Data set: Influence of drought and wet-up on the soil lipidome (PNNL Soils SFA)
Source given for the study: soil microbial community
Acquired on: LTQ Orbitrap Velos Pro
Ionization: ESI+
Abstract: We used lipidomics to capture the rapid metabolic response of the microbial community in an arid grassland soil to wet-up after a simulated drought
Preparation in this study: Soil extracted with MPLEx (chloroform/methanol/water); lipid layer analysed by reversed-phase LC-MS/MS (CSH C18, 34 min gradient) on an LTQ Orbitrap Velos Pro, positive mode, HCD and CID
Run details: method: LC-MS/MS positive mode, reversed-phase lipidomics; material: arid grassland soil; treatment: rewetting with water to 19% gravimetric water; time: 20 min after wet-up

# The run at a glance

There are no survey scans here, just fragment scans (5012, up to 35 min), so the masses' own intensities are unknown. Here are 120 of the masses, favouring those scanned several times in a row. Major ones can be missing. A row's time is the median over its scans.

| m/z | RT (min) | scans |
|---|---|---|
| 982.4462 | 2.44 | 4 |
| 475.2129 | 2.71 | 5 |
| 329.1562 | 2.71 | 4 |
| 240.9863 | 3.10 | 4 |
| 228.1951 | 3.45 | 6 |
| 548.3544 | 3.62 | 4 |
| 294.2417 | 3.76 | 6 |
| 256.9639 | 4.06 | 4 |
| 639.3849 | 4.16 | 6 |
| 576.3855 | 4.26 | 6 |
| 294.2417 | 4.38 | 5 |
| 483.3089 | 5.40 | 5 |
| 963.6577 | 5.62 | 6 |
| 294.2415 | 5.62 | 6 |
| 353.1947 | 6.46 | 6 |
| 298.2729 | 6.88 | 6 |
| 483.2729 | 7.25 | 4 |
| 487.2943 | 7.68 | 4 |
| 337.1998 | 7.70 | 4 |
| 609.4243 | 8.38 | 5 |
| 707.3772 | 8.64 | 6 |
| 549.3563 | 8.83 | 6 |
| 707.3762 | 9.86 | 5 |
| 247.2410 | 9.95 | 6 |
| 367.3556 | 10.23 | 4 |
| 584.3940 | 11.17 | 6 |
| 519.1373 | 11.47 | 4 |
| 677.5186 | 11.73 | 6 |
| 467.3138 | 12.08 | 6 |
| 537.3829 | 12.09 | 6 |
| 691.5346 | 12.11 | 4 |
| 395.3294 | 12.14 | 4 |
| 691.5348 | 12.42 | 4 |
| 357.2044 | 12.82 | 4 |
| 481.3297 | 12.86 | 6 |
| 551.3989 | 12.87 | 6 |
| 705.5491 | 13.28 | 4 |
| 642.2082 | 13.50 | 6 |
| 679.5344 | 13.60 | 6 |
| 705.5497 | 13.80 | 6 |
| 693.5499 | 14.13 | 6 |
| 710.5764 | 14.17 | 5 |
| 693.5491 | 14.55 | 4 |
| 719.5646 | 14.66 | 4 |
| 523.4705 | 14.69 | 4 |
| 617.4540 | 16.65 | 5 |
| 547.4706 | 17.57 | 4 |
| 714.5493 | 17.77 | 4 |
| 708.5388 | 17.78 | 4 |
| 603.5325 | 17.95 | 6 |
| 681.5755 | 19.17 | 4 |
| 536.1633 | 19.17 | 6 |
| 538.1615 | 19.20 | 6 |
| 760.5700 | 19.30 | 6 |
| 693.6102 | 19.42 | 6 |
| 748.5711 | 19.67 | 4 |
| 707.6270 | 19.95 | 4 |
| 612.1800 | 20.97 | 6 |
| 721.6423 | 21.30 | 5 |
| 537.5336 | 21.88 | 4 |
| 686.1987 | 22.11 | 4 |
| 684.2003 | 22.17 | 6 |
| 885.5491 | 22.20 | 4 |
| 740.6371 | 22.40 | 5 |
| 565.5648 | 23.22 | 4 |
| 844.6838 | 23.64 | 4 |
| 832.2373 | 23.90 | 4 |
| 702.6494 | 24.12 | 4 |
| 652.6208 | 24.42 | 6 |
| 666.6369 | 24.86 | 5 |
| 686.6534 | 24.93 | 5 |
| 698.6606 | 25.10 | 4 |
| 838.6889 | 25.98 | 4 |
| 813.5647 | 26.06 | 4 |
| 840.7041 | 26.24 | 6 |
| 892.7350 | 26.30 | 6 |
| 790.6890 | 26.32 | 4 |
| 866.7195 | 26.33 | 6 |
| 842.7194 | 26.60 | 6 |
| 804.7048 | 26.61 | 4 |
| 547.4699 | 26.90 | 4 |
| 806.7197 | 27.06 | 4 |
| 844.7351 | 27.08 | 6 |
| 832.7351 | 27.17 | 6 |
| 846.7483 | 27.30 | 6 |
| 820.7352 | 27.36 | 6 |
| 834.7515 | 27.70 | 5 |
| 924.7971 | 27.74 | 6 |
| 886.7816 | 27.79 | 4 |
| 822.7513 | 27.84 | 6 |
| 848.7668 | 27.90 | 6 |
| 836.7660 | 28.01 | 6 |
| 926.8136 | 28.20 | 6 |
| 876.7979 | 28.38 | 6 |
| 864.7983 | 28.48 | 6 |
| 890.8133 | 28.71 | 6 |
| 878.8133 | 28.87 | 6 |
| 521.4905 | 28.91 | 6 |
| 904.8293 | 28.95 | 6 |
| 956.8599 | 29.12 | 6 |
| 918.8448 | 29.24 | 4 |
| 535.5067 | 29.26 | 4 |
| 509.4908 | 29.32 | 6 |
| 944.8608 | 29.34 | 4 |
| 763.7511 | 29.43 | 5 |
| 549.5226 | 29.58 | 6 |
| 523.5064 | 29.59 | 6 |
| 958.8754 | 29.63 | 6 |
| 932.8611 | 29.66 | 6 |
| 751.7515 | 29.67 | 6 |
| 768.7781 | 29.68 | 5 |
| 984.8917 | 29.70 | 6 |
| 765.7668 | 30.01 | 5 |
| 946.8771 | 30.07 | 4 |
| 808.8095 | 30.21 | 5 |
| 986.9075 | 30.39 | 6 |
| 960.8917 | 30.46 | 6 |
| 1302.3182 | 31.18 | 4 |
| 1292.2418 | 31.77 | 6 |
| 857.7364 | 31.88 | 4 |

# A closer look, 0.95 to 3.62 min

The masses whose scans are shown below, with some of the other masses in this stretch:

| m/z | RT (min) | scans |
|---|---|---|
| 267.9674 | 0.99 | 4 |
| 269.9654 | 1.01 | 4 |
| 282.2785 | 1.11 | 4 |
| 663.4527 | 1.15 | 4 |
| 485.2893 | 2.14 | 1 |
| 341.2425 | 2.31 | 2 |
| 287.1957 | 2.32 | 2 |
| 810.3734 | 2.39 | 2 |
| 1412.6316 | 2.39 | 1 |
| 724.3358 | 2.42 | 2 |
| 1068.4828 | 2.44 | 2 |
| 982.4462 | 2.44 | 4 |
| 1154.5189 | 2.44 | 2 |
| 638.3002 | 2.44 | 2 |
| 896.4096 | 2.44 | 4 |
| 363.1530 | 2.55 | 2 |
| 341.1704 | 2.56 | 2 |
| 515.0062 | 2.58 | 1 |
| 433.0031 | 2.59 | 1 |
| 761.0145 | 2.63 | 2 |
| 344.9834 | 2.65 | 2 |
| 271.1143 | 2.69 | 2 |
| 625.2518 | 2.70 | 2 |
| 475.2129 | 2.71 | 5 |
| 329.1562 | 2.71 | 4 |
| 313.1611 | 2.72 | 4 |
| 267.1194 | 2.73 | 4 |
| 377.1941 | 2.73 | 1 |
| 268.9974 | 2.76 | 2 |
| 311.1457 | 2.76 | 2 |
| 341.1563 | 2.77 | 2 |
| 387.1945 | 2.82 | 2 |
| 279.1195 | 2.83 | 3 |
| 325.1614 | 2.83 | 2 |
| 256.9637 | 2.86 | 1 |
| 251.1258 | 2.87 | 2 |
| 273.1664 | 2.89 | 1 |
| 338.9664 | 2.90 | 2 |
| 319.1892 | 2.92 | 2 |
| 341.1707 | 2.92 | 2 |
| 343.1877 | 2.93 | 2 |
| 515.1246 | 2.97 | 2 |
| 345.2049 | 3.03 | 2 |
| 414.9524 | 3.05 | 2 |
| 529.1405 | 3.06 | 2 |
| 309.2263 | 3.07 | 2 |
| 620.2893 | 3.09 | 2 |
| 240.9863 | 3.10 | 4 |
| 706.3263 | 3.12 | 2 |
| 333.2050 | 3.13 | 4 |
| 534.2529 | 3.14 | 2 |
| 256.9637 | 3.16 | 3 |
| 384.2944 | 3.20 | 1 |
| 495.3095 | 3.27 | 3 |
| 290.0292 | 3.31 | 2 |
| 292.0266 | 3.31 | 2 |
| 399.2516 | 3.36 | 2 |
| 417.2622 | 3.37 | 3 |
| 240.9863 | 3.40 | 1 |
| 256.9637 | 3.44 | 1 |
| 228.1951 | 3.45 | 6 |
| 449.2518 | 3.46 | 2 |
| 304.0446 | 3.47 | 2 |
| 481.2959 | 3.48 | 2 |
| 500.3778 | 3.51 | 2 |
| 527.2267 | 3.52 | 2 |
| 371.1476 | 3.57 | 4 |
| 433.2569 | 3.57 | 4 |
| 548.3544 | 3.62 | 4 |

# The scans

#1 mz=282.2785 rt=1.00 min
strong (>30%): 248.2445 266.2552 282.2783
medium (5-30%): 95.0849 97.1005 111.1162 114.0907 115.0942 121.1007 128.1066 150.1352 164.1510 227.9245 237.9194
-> Ion formula C18H36NO+; adduct and structure open. Much of the strong signal is not assigned to this ion.

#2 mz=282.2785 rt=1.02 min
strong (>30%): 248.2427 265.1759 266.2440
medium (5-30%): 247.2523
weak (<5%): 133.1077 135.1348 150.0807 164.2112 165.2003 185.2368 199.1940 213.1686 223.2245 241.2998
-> Ion formula probably C18H36NO+. A better scan would help confirm this. Much of the strong signal is not assigned to this ion.

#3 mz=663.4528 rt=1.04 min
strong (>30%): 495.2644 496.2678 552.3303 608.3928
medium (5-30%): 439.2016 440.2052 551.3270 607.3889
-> Ion formula C42H64O4P+; adduct and structure open. Much of the strong signal is not assigned to this ion.

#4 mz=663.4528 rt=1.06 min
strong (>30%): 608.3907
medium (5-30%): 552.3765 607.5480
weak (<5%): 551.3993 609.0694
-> Ion formula C42H64O4P+; adduct and structure open. A better scan would help confirm this. Much of the strong signal is not assigned to this ion.

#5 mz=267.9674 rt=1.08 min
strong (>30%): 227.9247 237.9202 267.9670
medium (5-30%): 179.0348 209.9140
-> Likely inorganic or metal-containing ion.

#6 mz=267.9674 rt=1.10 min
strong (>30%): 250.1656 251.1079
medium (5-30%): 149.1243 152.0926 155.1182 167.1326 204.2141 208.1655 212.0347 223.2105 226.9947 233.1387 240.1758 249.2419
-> Likely inorganic or metal-containing ion. A better scan would help confirm this.

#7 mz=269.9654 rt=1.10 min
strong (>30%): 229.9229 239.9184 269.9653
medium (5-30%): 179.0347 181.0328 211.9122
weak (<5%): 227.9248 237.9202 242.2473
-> Likely inorganic or metal-containing ion.

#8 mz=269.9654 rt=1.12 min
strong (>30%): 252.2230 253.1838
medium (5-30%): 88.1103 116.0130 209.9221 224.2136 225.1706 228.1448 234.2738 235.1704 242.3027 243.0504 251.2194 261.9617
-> Likely inorganic or metal-containing ion. A better scan would help confirm this.

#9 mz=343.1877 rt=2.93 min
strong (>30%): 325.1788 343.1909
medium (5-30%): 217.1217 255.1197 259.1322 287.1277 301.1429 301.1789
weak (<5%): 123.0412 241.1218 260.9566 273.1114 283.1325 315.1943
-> Ion formula C21H27O4+; adduct and structure open.
Ranked candidates for C21H26O4 [M+H]+:
  0.15 CCC(C)C(=O)c1c(O)c2c(c3c1OC(C)(C)C=C3)OC(C)(C)C=C2
  0.85 something else

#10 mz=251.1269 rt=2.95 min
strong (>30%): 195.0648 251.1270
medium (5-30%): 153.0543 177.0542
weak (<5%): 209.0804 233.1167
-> Ion formula C14H19O4+; adduct and structure open.

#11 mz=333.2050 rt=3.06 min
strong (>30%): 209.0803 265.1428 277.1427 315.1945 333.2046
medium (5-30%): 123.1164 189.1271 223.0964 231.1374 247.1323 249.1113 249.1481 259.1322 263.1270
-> Ion formula C20H29O4+; adduct and structure open.

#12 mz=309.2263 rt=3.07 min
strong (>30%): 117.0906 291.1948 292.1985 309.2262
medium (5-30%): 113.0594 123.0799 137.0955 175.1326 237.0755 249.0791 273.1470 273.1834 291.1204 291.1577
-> Tentatively PPG (5), CC(O)COC(C)COC(C)COC(C)COC(C)CO or a related isomer (C15H32O6, [M+H]+).

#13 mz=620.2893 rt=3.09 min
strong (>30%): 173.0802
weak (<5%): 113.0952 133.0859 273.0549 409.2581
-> Ion formula probably C28H46NO14+. A better scan would help confirm this.

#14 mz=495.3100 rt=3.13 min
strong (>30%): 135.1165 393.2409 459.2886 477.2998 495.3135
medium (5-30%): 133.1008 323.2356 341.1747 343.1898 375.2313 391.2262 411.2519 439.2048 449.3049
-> Neutral losses: H2O to 477.2998, 2 H2O to 459.2886, CH2O2 to 449.3049. By mass alone: 135.1165 C10H15+, 133.1008 C10H13+. Formula candidates: C31H43O5+ 0.86. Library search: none.

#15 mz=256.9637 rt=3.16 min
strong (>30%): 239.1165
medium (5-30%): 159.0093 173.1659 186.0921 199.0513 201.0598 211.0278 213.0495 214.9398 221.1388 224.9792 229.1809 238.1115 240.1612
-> Likely inorganic or metal-containing ion. A better scan would help confirm this.

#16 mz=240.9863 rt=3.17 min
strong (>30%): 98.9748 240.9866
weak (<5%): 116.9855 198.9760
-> Likely inorganic or metal-containing ion.

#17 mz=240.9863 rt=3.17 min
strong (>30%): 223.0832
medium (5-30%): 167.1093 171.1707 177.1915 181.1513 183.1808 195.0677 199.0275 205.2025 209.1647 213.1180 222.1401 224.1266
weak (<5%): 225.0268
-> Likely inorganic or metal-containing ion. A better scan would help confirm this.

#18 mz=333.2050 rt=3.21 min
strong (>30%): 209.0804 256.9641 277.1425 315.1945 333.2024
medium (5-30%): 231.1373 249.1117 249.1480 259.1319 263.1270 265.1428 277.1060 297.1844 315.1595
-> Neutral losses: H2O to 315.1945, 2 H2O to 297.1844, C4H8 to 277.1425, C5H8 to 265.1428. Formula: undetermined. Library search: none.

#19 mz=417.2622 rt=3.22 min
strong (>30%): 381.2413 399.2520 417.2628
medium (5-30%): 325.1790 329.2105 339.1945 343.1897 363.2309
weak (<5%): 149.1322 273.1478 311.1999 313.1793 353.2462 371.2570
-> Ion formula C25H37O5+; adduct and structure open.

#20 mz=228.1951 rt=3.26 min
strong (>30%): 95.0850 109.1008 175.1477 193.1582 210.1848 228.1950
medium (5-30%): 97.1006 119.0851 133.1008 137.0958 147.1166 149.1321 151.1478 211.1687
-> Ion formula C13H26NO2+; adduct and structure open. Likely class: Fatty Acyls.

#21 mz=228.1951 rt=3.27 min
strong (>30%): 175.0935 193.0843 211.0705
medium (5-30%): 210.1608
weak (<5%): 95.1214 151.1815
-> Ion formula C13H26NO2+; adduct and structure open. Much of the strong signal is not assigned to this ion.

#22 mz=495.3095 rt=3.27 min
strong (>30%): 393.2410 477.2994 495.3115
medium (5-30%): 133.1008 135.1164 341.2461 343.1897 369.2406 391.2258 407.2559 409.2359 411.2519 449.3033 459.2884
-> Ion formula probably C31H43O5+. This ion alone may not settle the call.

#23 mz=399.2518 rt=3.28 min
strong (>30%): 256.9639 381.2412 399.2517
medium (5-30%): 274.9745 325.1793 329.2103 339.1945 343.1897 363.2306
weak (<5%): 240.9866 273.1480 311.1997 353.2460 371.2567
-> Neutral losses: H2O to 381.2412, C4H8 to 343.1897. C25H35O4+; most likely C25H34O4 as [M+H]+. No structure assigned.

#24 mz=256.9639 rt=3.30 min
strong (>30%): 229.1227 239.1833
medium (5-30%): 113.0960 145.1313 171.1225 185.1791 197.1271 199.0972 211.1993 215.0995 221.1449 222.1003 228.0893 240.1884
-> Likely inorganic or metal-containing ion. A better scan would help confirm this.

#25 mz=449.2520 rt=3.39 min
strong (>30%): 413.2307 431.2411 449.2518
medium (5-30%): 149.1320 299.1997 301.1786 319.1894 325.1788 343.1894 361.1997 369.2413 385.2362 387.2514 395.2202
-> C25H37O7+; most likely C25H36O7 as [M+H]+. No structure assigned.

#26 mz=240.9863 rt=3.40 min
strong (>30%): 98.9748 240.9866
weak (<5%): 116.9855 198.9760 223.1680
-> Likely inorganic or metal-containing ion.

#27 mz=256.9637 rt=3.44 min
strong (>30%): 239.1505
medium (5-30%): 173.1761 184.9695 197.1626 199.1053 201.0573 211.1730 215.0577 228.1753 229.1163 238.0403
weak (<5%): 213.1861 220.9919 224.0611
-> Likely inorganic or metal-containing ion. A better scan would help confirm this.

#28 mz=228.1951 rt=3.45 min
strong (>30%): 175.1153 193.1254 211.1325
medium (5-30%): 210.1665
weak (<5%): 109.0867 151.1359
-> Ion formula C13H26NO2+; adduct and structure open. A better scan would help confirm this. Much of the strong signal is not assigned to this ion.

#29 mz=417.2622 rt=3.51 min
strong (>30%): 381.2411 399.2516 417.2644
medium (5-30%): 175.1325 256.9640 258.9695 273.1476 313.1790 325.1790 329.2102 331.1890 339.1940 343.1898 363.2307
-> Ion formula C25H37O5+; adduct and structure open.

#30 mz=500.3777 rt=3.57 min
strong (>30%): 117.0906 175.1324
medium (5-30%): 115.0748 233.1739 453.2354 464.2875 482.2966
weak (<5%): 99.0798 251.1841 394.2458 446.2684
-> Likely PPG (8), CC(O)COC(C)COC(C)COC(C)COC(C)COC(C)COC(C)COC(C)CO (C24H50O9, [M+NH4]+).
Ranked candidates for C24H50O9 [M+NH4]+:
  0.87 PPG (8), CC(O)COC(C)COC(C)COC(C)COC(C)COC(C)COC(C)COC(C)CO
  0.13 something else

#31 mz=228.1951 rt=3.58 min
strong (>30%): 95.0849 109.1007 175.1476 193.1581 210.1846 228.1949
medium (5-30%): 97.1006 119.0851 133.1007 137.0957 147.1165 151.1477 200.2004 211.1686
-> Ion formula C13H26NO2+; adduct and structure open.

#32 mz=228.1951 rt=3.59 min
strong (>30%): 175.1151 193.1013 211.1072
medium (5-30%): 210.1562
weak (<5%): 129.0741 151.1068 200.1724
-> Ion formula C13H26NO2+; adduct and structure open. A better scan would help confirm this. Much of the strong signal is not assigned to this ion.

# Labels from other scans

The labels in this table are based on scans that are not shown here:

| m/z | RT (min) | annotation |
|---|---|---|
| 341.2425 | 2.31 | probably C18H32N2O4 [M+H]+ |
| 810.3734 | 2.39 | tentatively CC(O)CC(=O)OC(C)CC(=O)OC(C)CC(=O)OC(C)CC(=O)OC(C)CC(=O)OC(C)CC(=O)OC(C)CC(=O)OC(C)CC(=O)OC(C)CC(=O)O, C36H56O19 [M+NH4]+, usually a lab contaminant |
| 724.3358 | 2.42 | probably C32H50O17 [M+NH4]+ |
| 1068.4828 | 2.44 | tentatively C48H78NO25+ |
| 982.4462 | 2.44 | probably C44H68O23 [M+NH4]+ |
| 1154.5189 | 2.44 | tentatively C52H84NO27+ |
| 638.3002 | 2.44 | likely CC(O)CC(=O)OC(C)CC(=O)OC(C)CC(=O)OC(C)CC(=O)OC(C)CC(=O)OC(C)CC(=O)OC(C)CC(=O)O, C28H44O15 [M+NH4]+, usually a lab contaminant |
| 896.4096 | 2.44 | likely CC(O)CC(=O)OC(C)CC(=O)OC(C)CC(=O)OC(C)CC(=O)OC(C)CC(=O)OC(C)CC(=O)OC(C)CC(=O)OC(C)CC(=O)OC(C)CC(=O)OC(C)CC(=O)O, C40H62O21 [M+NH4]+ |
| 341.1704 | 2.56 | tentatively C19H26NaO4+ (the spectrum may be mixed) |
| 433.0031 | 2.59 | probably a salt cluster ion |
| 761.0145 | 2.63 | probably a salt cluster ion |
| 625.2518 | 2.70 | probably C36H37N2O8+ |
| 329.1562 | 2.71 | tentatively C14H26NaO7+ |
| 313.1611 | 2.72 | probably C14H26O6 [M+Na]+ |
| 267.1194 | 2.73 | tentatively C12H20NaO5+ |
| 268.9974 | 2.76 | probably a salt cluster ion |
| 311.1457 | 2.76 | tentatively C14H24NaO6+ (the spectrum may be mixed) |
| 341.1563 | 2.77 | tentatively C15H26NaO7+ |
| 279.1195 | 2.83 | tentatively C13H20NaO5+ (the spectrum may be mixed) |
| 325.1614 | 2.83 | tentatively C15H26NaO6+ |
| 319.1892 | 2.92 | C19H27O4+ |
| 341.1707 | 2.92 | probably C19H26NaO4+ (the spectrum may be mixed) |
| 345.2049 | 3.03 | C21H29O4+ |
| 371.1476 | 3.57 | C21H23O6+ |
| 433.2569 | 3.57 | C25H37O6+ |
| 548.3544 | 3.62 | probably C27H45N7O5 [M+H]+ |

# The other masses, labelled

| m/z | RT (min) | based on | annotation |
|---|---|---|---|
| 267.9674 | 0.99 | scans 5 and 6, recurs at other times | probably an inorganic or metal-containing ion (perhaps background, or a peak's tail) |
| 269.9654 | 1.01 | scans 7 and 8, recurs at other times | probably an inorganic or metal-containing ion (perhaps background, or a peak's tail) |
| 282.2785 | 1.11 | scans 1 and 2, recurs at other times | probably C18H36NO+ (the spectrum may be mixed) (perhaps background, or a peak's tail) |
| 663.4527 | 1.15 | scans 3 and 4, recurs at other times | probably C42H64O4P+ (the spectrum may be mixed) (perhaps background, or a peak's tail) |
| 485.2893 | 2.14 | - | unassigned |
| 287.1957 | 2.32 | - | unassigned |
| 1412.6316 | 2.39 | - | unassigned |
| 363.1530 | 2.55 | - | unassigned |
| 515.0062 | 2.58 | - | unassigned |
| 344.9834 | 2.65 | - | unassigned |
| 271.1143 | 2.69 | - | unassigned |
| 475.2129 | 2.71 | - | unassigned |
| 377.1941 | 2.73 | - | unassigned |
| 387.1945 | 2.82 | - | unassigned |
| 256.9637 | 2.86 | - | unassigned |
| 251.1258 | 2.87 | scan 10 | C14H19O4+ |
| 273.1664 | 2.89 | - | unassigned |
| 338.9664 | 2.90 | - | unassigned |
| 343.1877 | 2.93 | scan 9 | C21H27O4+ |
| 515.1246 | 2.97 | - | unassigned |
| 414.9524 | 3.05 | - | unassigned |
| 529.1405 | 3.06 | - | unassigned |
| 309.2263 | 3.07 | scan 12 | tentatively PPG (5) or an isomer, C15H32O6 [M+H]+, usually a lab contaminant |
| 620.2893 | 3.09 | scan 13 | tentatively C28H46NO14+ |
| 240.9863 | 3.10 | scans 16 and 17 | probably an inorganic or metal-containing ion |
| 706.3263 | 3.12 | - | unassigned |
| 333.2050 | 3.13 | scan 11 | C20H29O4+ |
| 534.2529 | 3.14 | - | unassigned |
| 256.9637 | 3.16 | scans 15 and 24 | probably an inorganic or metal-containing ion |
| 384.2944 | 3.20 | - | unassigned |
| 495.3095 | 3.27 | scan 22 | tentatively C31H43O5+ |
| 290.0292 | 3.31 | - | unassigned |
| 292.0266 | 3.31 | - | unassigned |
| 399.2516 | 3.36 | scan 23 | probably C25H34O4 [M+H]+ |
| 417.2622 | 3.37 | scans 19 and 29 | C25H37O5+ |
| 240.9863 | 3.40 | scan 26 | probably an inorganic or metal-containing ion |
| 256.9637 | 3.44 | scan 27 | probably an inorganic or metal-containing ion |
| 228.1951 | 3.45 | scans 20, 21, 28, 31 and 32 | C13H26NO2+ |
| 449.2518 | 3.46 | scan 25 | probably C25H36O7 [M+H]+ |
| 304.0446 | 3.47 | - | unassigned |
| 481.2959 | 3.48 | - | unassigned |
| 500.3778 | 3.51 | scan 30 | likely PPG (8), C24H50O9 [M+NH4]+, usually a lab contaminant |
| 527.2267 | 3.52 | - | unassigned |